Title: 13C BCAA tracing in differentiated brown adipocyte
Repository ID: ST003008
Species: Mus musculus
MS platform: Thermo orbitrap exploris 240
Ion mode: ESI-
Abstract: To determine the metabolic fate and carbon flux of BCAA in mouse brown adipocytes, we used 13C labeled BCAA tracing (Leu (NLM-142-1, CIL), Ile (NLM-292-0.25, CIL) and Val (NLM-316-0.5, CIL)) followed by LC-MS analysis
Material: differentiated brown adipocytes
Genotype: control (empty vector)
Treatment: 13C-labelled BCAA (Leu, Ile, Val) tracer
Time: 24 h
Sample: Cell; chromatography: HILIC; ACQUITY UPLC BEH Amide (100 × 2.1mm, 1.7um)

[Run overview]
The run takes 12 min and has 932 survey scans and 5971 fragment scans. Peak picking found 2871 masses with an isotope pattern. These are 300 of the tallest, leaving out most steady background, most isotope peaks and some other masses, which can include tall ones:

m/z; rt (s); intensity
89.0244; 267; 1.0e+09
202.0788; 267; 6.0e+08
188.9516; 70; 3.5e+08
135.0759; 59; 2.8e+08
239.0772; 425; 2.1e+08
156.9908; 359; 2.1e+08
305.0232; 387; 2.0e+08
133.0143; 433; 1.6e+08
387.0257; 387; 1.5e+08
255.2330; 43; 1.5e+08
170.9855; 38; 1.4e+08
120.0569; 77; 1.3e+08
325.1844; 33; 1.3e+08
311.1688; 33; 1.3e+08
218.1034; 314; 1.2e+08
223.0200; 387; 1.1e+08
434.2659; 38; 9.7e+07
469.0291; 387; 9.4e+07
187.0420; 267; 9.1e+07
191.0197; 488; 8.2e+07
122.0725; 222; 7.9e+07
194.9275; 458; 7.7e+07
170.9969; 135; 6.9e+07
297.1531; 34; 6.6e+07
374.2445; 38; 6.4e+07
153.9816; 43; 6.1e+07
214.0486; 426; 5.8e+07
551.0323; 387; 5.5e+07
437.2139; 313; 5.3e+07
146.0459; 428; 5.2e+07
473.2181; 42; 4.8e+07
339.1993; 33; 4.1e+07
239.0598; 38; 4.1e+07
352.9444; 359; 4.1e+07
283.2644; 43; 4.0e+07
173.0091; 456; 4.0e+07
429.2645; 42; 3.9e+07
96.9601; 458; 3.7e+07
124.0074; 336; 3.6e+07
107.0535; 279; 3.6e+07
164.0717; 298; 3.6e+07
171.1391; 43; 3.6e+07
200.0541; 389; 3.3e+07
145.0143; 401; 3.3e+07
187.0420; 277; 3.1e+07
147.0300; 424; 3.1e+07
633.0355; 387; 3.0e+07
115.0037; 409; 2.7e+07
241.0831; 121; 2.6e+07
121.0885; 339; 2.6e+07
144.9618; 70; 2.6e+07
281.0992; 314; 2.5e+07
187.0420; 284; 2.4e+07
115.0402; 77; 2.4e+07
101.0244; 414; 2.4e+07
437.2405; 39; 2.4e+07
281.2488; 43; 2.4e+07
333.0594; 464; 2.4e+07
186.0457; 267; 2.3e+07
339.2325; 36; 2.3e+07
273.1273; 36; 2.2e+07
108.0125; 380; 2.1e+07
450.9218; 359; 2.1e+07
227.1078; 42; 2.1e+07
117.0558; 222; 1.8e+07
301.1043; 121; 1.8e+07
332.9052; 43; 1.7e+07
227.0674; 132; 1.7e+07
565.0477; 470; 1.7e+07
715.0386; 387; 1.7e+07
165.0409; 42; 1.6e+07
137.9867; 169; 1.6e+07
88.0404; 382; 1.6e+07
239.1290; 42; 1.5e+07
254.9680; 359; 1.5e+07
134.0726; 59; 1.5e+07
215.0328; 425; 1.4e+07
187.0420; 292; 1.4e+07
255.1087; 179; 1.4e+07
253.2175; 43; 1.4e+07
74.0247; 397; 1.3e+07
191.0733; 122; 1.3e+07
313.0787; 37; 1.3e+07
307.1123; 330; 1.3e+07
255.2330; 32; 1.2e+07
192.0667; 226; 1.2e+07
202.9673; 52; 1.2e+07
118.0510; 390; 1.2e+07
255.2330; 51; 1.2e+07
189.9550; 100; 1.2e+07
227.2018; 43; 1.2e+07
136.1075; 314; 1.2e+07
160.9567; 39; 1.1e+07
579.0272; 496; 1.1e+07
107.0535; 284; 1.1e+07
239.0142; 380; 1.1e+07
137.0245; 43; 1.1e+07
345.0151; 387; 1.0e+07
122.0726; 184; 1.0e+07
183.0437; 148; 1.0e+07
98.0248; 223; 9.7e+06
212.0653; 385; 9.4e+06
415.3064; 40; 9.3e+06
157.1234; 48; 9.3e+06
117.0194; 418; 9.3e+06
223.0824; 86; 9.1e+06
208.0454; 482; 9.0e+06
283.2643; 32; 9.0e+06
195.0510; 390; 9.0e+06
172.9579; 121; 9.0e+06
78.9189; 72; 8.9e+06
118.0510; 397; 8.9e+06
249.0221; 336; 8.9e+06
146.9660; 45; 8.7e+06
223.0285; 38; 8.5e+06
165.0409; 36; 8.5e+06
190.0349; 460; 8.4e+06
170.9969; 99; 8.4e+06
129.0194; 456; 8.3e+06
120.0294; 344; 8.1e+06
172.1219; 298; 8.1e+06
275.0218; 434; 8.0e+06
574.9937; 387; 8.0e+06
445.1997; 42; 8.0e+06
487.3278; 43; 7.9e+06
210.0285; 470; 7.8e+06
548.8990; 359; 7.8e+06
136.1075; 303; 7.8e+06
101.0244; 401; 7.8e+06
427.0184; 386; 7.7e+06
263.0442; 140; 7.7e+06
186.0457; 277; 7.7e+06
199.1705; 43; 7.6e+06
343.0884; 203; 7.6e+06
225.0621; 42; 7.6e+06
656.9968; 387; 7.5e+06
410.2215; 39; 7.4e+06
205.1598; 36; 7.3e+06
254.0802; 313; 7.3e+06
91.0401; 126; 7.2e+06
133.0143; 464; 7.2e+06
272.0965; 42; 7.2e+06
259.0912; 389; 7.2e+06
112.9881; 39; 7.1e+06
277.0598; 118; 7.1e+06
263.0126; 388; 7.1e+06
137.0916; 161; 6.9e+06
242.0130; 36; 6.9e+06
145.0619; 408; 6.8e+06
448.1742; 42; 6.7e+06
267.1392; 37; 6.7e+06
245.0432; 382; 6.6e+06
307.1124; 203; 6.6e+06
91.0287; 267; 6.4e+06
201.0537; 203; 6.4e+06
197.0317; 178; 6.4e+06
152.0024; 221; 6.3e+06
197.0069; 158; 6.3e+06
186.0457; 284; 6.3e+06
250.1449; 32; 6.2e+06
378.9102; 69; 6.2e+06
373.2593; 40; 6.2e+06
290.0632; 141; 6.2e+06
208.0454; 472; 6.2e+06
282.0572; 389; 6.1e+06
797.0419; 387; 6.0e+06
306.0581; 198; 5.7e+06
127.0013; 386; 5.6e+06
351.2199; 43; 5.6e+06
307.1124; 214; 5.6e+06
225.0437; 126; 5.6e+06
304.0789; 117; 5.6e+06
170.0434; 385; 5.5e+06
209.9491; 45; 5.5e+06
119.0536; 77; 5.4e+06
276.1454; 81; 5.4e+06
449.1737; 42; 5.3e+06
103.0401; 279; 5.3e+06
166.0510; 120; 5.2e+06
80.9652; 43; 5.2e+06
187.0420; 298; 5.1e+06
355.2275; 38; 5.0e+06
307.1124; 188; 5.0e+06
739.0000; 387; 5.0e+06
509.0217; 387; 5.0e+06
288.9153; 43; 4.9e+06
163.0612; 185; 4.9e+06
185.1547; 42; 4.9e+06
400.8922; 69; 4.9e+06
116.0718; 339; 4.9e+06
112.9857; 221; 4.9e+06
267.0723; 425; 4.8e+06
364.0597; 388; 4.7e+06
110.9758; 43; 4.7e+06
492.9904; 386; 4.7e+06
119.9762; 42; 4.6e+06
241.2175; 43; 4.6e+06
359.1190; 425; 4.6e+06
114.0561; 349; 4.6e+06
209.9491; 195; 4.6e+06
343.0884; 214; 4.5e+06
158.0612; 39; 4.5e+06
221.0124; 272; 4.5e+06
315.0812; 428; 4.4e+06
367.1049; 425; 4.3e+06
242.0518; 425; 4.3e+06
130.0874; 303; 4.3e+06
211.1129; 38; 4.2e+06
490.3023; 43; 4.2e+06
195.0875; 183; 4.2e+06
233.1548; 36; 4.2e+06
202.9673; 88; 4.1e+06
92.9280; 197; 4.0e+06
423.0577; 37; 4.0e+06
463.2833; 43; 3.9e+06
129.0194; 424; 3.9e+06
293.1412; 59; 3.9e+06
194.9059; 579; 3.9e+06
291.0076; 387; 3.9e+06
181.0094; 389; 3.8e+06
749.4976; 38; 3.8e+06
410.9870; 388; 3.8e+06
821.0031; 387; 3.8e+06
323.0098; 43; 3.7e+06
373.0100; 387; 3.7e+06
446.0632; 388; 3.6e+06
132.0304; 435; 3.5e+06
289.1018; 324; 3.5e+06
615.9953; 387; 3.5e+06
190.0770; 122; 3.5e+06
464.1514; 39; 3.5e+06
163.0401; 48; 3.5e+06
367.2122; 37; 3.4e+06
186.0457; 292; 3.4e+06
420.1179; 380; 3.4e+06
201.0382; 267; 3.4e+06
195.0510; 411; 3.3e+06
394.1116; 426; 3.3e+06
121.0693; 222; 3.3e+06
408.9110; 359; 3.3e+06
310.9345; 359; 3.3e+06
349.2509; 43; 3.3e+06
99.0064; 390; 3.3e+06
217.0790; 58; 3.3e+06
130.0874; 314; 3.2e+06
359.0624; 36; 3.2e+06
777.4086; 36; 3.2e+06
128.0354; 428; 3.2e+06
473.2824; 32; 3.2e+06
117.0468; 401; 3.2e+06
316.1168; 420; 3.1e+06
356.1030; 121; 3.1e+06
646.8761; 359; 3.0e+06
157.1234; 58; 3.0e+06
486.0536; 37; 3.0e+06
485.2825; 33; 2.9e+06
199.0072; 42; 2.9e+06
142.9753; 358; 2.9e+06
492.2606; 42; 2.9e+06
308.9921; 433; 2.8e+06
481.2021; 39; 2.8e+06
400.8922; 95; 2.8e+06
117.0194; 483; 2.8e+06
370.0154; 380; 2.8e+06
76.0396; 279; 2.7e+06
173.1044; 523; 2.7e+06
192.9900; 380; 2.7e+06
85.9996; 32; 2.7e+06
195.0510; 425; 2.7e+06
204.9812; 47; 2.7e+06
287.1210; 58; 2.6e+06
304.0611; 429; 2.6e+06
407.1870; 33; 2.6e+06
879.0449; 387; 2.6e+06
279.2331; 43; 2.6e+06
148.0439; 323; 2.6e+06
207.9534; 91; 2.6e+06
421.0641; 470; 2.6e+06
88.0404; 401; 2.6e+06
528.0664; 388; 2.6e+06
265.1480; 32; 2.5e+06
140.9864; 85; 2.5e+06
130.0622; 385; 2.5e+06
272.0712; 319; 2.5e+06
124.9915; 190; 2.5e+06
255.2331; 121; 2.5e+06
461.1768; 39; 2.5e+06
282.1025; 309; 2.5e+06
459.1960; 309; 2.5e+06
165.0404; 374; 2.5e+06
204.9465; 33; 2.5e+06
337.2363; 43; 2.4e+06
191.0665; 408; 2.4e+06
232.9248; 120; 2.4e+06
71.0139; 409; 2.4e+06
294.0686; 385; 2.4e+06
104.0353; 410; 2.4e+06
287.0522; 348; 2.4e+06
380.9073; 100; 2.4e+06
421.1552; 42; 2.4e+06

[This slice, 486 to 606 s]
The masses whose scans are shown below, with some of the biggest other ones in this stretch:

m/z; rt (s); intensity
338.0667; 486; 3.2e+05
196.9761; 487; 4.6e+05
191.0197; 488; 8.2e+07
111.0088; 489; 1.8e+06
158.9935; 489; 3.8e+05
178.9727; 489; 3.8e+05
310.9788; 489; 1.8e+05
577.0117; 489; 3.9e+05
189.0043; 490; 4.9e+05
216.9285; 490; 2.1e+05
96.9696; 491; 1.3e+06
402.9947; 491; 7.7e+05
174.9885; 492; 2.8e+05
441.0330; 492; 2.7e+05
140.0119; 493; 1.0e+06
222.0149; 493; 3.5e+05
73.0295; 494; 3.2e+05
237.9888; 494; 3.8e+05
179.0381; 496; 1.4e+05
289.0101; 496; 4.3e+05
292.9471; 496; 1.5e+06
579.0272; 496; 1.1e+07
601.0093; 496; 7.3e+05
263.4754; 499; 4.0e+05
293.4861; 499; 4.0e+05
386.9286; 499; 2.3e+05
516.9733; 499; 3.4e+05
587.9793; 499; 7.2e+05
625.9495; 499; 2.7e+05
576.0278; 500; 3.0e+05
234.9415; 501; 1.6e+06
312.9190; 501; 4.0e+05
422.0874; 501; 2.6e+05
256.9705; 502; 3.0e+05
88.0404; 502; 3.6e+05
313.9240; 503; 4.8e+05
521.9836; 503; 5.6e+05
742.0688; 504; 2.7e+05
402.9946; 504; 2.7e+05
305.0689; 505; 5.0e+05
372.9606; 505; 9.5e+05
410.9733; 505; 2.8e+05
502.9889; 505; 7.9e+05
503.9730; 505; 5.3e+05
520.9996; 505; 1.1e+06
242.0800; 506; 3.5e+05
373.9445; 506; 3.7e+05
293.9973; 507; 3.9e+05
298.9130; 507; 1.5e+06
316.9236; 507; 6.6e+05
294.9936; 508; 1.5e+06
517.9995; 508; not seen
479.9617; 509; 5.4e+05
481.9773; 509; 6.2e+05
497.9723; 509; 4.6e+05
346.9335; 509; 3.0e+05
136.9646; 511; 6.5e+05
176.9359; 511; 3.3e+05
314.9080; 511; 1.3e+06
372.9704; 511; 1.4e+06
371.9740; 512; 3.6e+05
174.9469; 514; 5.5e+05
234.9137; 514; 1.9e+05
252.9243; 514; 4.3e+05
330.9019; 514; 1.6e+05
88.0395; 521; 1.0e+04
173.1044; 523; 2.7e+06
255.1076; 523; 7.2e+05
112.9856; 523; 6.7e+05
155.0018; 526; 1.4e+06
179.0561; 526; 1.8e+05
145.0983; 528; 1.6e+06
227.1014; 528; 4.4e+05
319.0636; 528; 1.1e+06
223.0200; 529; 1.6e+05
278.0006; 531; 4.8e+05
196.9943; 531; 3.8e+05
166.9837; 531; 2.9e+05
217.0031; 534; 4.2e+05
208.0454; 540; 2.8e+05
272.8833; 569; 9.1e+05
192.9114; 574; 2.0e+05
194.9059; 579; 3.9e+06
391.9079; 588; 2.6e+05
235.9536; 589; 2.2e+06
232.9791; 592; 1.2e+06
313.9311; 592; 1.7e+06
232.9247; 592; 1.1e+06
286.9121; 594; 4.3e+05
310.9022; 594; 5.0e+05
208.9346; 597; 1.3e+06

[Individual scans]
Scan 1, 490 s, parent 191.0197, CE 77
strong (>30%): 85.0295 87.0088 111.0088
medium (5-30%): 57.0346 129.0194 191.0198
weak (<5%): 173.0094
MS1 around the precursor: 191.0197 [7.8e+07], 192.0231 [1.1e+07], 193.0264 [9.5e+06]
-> [M-H]- of Citric acid (C6H8O7); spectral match. O=C(O)CC(O)(CC(=O)O)C(=O)O

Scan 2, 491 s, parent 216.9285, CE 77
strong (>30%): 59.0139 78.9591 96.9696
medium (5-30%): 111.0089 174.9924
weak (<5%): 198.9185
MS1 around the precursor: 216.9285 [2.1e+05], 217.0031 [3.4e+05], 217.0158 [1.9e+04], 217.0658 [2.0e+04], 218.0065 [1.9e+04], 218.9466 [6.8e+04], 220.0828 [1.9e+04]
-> Formula: undetermined. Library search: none. The spectrum may be mixed.

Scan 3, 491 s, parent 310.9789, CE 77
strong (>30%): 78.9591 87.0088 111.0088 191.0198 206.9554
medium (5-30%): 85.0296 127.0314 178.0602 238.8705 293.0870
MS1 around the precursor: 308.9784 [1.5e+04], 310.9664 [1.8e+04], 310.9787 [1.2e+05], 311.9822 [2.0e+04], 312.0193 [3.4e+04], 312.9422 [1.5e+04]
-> Fragments with one fitting formula: 87.0088 C3H3O3-, 85.0296 C4H5O2-. Formula: undetermined. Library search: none.

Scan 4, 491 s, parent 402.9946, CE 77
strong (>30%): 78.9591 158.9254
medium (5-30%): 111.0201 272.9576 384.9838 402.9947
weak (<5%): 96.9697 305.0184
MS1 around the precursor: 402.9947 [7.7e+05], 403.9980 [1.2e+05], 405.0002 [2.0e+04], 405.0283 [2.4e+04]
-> [M-H]-, C9H14N2O12P2, O=c1ccn(C2OC(COP(=O)(O)OP(=O)(O)O)C(O)C2O)c(=O)[nH]1, Uridine 5'-diphosphate [level 2] Isomers are not excluded.

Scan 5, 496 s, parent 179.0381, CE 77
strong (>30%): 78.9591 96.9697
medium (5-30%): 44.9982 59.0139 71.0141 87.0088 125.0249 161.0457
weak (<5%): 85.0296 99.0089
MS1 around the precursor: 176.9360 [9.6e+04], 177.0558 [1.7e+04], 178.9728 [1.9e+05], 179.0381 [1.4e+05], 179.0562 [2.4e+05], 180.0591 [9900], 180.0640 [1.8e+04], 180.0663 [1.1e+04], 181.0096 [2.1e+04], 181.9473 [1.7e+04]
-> Ion formula probably C6H11O4S-. The call may need more than this one scan. Much of the strong signal is not assigned to this ion. The spectrum may be mixed.

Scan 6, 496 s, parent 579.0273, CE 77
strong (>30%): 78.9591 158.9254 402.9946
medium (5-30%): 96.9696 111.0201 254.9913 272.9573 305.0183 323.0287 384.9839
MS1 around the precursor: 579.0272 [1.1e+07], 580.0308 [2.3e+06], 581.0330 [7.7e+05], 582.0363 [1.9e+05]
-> Level 2: Uridine 5'-diphosphoglucuronic acid | C15H22N2O18P2 | [M-H]- | O=C(O)C1OC(OP(=O)(O)OP(=O)(O)OCC2OC(n3ccc(=O)[nH]c3=O)C(O)C2O)C(O)C(O)C1O Stereochemistry is not determined.

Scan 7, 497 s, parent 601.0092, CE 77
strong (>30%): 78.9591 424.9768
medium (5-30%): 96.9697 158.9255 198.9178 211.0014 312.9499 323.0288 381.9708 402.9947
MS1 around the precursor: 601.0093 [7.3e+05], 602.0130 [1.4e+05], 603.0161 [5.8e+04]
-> Appears at about the same time as scan 6, and the two masses fit one molecule, C15H22N2O18P2, as [M-H]- there and [M+Na-2H]- here. Mass differences fit C6H8O6 to 424.9768. [M+Na-2H]- of C15H22N2O18P2; probably Uridine 5'-diphosphoglucuronic acid, O=C(O)C1OC(OP(=O)(O)OP(=O)(O)OCC2OC(n3ccc(=O)[nH]c3=O)C(O)C2O)C(O)C(O)C1O or a near isomer. This ion alone may not settle the call. Estimated probability 0.84.

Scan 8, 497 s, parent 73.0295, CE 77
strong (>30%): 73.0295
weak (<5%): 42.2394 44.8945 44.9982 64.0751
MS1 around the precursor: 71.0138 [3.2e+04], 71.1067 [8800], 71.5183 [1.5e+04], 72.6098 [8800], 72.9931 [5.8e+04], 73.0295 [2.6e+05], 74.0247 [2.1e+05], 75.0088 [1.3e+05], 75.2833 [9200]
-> Mass differences fit C2H4 to 44.9982. The ion is C3H5O2-. This scan alone may not settle the call.

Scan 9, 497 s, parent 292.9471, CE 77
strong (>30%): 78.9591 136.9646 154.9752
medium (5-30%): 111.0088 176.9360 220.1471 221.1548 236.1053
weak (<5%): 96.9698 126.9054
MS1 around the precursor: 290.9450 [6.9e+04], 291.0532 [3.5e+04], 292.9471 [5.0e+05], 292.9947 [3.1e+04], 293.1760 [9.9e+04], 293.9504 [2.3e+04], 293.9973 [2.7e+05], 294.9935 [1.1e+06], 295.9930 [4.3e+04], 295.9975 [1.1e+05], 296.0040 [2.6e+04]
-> Likely inorganic or metal-containing ion. Estimated probability 0.80.

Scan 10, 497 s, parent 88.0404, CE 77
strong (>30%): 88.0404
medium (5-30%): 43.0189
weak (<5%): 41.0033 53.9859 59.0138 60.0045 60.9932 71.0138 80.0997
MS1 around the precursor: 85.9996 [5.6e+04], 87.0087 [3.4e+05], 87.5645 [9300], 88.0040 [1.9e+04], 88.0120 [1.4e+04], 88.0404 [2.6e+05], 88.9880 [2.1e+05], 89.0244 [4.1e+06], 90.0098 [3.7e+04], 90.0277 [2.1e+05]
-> Mass differences fit CH3NO to 43.0189. Tentatively Lactamide, CC(O)C(N)=O (C3H7NO2, [M-H]-). Estimated probability 0.65.
Structure candidates for C3H7NO2 [M-H]-, most likely first: Lactamide, CC(O)C(N)=O, p=0.65; Alanine, CC(N)C(=O)O, p=0.04; none of these, p=0.31

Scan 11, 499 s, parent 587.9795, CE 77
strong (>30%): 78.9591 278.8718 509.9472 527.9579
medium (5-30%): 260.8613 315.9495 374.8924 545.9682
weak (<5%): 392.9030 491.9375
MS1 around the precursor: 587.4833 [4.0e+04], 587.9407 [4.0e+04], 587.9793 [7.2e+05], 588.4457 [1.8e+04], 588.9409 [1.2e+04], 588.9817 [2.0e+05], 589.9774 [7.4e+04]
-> Likely inorganic or metal-containing ion. Estimated probability 0.80.

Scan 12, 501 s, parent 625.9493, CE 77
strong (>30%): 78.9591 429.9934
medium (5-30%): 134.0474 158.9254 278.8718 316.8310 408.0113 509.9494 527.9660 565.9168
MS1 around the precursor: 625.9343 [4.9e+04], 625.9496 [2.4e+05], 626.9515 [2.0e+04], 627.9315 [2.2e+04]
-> Likely inorganic or metal-containing ion. Estimated probability 0.80.

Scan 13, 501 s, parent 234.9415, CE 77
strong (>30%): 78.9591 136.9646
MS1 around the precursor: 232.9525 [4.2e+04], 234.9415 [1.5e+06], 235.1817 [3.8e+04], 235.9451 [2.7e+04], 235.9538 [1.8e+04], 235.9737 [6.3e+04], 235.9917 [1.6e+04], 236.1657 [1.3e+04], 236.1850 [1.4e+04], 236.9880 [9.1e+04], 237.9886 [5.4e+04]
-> Mass differences fit H3PO4 to 136.9646. Likely formula C2H6O9P2 ([M-H]-, ion C2H5O9P2-). Estimated probability 0.83.
Structure candidates for C2H6O9P2 [M-H]-, most likely first: phosphono 2-phosphonooxyacetate, O=C(COP(=O)(O)O)OP(=O)(O)O, p=0.19; O=C(O)COP(=O)(O)OP(=O)(O)O (in silico), p=0.07; O=C(O)C(OP(=O)(O)O)P(=O)(O)O (in silico), p=0.03; none of these, p=0.71

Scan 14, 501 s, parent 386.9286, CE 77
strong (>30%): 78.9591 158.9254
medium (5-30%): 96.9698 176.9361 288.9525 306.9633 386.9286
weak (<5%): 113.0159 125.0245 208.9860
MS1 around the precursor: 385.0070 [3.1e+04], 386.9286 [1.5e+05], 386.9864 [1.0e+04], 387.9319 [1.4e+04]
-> Mass differences fit HPO3 to 306.9633, H3PO4 to 288.9525. Formula: undetermined. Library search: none.

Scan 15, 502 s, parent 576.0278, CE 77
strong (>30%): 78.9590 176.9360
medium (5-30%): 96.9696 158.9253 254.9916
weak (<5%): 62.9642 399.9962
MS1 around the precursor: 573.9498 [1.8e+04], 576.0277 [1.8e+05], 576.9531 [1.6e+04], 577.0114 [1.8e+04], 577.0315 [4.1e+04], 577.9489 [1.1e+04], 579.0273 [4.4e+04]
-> Likely inorganic or metal-containing ion. Estimated probability 0.80.

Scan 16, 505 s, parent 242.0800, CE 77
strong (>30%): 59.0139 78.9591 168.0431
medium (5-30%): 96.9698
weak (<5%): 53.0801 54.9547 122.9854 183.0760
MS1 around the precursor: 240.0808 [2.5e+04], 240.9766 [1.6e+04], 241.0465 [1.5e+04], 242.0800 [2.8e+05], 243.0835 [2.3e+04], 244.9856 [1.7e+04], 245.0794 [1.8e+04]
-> The ion is C7H17NO6P-. Estimated probability 0.95.

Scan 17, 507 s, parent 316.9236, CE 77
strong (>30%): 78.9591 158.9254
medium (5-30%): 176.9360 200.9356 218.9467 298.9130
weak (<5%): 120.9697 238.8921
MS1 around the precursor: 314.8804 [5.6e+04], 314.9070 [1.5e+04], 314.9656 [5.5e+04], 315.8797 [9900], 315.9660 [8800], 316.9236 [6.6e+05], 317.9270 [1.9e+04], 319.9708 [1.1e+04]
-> Likely inorganic or metal-containing ion. Estimated probability 0.80.

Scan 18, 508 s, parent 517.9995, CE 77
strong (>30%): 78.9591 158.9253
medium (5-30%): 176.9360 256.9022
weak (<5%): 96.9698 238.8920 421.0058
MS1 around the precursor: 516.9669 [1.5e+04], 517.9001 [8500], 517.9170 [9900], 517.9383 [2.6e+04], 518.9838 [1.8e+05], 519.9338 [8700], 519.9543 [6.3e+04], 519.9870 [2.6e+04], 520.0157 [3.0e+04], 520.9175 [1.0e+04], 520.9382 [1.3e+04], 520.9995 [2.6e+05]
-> Ion formula probably C10H15N7O12P3-. Estimated probability 0.51.
Structure candidates for C10H16N7O12P3 [M-H]-, most likely first: N=NC1C(COP(=O)(O)OP(=O)(O)OP(=O)(O)O)OC(n2cnc3c(N)ncnc32)C1O, p=0.12; none of these, p=0.88

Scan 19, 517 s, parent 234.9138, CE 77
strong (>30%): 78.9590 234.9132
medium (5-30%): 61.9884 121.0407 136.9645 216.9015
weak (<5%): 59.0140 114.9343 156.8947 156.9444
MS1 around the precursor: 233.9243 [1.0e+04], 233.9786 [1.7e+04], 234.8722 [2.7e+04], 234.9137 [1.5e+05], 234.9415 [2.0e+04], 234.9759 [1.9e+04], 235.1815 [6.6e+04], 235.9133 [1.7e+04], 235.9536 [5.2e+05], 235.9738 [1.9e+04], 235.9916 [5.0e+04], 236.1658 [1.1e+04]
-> Likely inorganic or metal-containing ion. Estimated probability 0.80. The spectrum may be mixed.

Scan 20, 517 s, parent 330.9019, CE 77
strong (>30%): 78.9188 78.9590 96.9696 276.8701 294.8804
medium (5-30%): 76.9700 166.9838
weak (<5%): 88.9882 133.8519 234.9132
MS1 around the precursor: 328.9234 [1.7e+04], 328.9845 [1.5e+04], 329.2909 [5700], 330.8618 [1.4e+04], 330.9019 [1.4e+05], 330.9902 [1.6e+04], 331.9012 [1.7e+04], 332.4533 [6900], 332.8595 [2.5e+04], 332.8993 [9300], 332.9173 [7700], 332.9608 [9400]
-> Likely inorganic or metal-containing ion. Estimated probability 0.80.

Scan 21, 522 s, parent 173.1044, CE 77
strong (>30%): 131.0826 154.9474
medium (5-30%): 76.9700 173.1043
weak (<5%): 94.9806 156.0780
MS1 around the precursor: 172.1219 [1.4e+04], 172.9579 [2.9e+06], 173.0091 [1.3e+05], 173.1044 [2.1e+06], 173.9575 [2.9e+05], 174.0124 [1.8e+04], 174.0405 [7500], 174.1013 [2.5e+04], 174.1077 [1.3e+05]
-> Likely Arginine, NC(N)=NCCCC(N)C(=O)O (C6H14N4O2, [M-H]-). Much of the strong signal is not assigned to this ion. The spectrum may be mixed.

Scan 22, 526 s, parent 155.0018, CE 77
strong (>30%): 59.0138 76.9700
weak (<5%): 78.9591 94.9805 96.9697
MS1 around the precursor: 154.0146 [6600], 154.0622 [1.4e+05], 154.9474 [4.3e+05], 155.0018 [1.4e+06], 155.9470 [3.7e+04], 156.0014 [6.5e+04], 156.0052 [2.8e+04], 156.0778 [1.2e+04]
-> Likely inorganic or metal-containing ion. This scan alone may not settle the call. Estimated probability 0.78.

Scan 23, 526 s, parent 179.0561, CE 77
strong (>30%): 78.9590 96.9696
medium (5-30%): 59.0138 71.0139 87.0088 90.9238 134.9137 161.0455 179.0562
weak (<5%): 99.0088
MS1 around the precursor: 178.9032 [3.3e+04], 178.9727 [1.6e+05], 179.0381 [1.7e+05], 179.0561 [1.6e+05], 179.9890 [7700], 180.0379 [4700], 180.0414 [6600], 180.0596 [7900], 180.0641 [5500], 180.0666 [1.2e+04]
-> The ion is C6H11O6-. Much of the strong signal is not assigned to this ion. The spectrum may be mixed.

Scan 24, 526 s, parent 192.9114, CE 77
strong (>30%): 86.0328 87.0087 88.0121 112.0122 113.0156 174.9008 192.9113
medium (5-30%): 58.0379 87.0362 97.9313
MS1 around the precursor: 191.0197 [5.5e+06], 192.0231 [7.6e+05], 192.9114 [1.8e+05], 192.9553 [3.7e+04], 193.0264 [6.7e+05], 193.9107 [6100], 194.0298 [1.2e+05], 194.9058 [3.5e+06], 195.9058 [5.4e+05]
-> Likely inorganic or metal-containing ion. This scan alone may not settle the call. Estimated probability 0.78. The spectrum may be mixed.

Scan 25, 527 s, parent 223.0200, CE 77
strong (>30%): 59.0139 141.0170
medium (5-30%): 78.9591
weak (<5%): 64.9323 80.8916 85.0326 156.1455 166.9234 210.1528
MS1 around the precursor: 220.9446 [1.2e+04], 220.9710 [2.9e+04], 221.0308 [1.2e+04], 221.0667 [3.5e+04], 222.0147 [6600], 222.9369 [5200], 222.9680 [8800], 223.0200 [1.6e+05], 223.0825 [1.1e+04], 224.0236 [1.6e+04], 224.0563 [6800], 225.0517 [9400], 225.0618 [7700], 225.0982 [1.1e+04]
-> Probably not a sample metabolite as such: salt cluster ion, C6H9O6Na2-. Estimated probability 0.97.

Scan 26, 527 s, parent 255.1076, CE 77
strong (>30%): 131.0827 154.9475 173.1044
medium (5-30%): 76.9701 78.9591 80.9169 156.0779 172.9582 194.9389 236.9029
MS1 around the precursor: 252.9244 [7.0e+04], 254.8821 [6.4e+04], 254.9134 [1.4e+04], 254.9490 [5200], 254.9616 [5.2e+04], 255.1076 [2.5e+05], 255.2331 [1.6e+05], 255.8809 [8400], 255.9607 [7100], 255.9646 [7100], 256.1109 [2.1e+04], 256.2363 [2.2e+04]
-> Elutes with scan 21, and together they fit one molecule, C6H14N4O2, as [M-H]- there and [M-H+CH3COONa]- here. Without that clue: Fragments with one fitting formula: 173.1044 C6H13N4O2-, 156.0779 C6H10N3O2-, 131.0827 C5H11N2O2-. Formula: undetermined. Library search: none. The spectrum may be mixed.

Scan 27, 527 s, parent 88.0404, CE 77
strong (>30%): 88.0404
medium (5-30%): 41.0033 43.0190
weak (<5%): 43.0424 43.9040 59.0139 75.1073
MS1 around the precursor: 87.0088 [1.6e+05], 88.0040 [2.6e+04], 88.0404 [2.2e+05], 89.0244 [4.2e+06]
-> Mass differences fit CH3NO to 43.0190. Tentatively Lactamide, CC(O)C(N)=O (C3H7NO2, [M-H]-). Estimated probability 0.66.
Structure candidates for C3H7NO2 [M-H]-, most likely first: Lactamide, CC(O)C(N)=O, p=0.66; Alanine, CC(N)C(=O)O, p=0.04; none of these, p=0.30

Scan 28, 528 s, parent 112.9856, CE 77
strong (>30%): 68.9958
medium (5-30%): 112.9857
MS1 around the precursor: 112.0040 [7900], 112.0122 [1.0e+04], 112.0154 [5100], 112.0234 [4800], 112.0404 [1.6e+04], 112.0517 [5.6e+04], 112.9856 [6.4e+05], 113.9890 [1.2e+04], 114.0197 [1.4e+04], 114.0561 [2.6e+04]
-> Mass differences fit CO2 to 68.9958. Likely Trifluoroacetic acid, O=C(O)C(F)(F)F (C2HF3O2, [M-H]-). Estimated probability 0.82. Class: Carboxylic acids and derivatives.
Structure candidates for C2HF3O2 [M-H]-, most likely first: Trifluoroacetic acid, O=C(O)C(F)(F)F, p=0.82; none of these, p=0.18

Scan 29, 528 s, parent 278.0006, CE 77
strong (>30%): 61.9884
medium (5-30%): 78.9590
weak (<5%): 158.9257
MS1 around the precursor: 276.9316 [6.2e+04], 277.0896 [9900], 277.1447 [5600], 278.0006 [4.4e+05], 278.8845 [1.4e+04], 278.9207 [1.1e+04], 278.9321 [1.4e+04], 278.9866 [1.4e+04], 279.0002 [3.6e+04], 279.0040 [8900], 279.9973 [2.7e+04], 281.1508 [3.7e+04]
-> Tentative formulas, best first: C7H9N3O5PS- 0.50. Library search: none.

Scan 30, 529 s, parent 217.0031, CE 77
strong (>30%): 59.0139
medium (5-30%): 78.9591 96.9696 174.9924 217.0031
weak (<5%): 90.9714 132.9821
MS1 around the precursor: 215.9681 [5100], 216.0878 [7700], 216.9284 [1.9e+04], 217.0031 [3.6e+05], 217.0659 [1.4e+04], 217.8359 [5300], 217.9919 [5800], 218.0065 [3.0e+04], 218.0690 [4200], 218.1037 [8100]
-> Mass differences fit C2H2O to 174.9924. Fragments with one fitting formula: 59.0139 C2H3O2-. Tentative formulas, best first: C4H11O6P2- 0.24. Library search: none.

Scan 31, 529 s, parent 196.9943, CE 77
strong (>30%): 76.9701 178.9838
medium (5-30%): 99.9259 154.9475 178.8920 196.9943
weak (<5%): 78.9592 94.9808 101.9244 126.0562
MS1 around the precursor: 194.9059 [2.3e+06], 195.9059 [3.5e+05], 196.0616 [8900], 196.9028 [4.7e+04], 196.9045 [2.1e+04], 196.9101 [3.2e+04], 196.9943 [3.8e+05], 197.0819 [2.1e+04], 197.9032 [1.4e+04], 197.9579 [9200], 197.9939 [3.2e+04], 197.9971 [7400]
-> Likely inorganic or metal-containing ion. Estimated probability 0.80.

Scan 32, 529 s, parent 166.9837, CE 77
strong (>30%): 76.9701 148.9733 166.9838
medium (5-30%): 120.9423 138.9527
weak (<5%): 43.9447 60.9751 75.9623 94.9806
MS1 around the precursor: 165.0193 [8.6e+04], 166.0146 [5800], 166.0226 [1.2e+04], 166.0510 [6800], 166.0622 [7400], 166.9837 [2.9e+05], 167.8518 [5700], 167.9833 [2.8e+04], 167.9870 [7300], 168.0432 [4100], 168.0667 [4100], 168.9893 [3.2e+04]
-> Likely inorganic or metal-containing ion. Estimated probability 0.80.

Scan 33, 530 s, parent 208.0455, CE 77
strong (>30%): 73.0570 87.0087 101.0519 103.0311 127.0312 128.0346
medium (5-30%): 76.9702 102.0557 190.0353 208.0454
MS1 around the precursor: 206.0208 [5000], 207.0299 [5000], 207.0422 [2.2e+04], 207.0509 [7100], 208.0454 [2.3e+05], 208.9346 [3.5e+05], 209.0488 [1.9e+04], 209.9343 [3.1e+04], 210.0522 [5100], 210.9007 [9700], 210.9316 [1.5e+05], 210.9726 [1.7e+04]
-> Mass differences fit H2O to 190.0353. Fragments with one fitting formula: 87.0087 C3H3O3-. Formula: undetermined. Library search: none.

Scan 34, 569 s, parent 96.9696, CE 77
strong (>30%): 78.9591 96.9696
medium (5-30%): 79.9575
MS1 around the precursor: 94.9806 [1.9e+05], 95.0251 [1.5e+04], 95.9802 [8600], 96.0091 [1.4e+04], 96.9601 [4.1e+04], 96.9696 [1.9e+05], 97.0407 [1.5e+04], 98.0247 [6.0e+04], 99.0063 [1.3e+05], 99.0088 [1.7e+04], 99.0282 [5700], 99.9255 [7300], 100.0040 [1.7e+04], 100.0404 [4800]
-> Likely inorganic or metal-containing ion. Estimated probability 0.65.

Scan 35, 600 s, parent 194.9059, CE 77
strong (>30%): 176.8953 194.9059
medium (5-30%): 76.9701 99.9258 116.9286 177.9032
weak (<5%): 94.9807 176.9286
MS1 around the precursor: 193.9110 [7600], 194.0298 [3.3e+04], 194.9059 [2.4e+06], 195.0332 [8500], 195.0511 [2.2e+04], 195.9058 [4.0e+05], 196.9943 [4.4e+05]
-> Likely inorganic or metal-containing ion. Estimated probability 0.80.

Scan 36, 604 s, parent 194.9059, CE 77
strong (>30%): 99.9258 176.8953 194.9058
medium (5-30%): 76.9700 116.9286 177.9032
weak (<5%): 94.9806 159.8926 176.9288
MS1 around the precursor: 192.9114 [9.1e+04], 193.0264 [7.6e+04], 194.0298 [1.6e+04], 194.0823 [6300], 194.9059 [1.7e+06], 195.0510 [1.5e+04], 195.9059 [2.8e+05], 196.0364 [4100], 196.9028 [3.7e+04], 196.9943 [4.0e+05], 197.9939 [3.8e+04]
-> Likely inorganic or metal-containing ion. Estimated probability 0.80.

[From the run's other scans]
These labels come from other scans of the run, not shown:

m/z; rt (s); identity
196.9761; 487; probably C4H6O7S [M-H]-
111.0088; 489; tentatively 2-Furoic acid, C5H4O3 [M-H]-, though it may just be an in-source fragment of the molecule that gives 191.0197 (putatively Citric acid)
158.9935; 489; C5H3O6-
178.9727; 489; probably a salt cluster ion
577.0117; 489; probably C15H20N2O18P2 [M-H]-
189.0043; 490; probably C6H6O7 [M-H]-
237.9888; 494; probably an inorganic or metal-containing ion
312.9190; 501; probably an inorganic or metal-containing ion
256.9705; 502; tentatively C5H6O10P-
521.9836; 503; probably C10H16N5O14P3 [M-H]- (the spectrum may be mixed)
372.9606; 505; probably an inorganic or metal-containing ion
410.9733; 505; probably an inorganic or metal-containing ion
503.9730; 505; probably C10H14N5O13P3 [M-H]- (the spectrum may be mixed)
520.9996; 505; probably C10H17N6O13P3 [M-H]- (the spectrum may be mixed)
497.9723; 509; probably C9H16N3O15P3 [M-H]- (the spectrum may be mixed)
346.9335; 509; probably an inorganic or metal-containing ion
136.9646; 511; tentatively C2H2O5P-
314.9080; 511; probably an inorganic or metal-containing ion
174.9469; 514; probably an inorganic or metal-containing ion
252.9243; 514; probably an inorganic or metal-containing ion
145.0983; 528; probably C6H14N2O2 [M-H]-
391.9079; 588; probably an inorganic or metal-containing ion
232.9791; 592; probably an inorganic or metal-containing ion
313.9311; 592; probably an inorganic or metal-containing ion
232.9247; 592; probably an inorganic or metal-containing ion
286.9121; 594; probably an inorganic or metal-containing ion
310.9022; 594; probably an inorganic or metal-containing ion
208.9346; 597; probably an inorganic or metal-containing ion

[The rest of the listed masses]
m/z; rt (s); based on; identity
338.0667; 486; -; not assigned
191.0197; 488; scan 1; putatively Citric acid, C6H8O7 [M-H]-
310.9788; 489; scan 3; not assigned
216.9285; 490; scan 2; not assigned
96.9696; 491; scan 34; probably an inorganic or metal-containing ion
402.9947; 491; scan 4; putatively Uridine 5'-diphosphate, C9H14N2O12P2 [M-H]-
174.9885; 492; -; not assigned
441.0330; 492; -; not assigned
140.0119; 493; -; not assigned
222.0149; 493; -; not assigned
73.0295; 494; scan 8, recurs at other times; probably C3H5O2- (perhaps background, or a peak's tail)
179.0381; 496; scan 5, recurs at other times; tentatively C6H11O4S- (the spectrum may be mixed) (perhaps background, or a peak's tail)
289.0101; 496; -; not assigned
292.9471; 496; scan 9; probably an inorganic or metal-containing ion
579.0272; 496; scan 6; putatively Uridine 5'-diphosphoglucuronic acid or an isomer, C15H22N2O18P2 [M-H]-
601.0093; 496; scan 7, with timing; probably [M+Na-2H]- of the molecule that gives 579.0272 (putatively Uridine 5'-diphosphoglucuronic acid or an isomer)
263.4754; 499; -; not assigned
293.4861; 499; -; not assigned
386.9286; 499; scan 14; not assigned
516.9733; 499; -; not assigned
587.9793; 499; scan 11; probably an inorganic or metal-containing ion
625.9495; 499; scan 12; probably an inorganic or metal-containing ion
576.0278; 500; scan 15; probably an inorganic or metal-containing ion
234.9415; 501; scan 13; probably C2H6O9P2 [M-H]-
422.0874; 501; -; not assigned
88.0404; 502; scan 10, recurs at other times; tentatively Lactamide, C3H7NO2 [M-H]- (perhaps background, or a peak's tail)
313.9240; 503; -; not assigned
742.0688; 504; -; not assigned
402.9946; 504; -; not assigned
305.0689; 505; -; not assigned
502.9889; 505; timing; probably [M-H-H2O]- of the molecule that gives 520.9996 (C10H17N6O13P3)
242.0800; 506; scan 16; C7H17NO6P-
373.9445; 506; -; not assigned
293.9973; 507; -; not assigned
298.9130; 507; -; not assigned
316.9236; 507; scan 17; probably an inorganic or metal-containing ion
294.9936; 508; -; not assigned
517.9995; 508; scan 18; tentatively C10H15N7O12P3- (not in the survey scan, so doubtful)
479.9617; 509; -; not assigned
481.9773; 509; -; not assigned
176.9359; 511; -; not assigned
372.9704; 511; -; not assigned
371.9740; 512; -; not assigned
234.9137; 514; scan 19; probably an inorganic or metal-containing ion
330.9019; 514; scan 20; probably an inorganic or metal-containing ion
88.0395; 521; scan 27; tentatively Lactamide, C3H7NO2 [M-H]-
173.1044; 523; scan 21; likely Arginine, C6H14N4O2 [M-H]- (the spectrum may be mixed)
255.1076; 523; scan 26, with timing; probably [M-H+CH3COONa]- of the molecule that gives 173.1044 (likely Arginine)
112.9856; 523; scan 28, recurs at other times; likely Trifluoroacetic acid, C2HF3O2 [M-H]-, usually a lab contaminant (perhaps background, or a peak's tail)
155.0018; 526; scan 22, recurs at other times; probably an inorganic or metal-containing ion (perhaps background, or a peak's tail)
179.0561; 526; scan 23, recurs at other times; probably C6H11O6- (the spectrum may be mixed) (perhaps background, or a peak's tail)
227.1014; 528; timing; probably [M-H+CH3COONa]- of the molecule that gives 145.0983 (C6H14N2O2)
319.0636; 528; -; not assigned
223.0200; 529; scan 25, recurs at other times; probably a salt cluster ion (perhaps background, or a peak's tail)
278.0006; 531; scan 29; not assigned
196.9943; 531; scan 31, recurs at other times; probably an inorganic or metal-containing ion (perhaps background, or a peak's tail)
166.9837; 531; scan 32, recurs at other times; probably an inorganic or metal-containing ion (perhaps background, or a peak's tail)
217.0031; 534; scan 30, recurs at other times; not assigned (perhaps background, or a peak's tail)
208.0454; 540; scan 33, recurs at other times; not assigned (perhaps background, or a peak's tail)
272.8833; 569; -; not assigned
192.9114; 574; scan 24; probably an inorganic or metal-containing ion
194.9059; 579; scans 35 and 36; probably an inorganic or metal-containing ion
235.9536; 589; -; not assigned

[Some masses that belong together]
- At 496 s, 2 masses probably come from one molecule, putatively Uridine 5'-diphosphoglucuronic acid or an isomer (C15H22N2O18P2): 579.0272 [M-H]- and 601.0093 [M+Na-2H]-.
- At 505 s, 2 masses probably come from one molecule, C10H17N6O13P3: 520.9996 [M-H]- and 502.9889 [M-H-H2O]-.
- At 523 s, 2 masses probably come from one molecule, likely Arginine (C6H14N4O2): 173.1044 [M-H]- and 255.1076 [M-H+CH3COONa]-.
- At 528 s, 2 masses probably come from one molecule, C6H14N2O2: 145.0983 [M-H]- and 227.1014 [M-H+CH3COONa]-.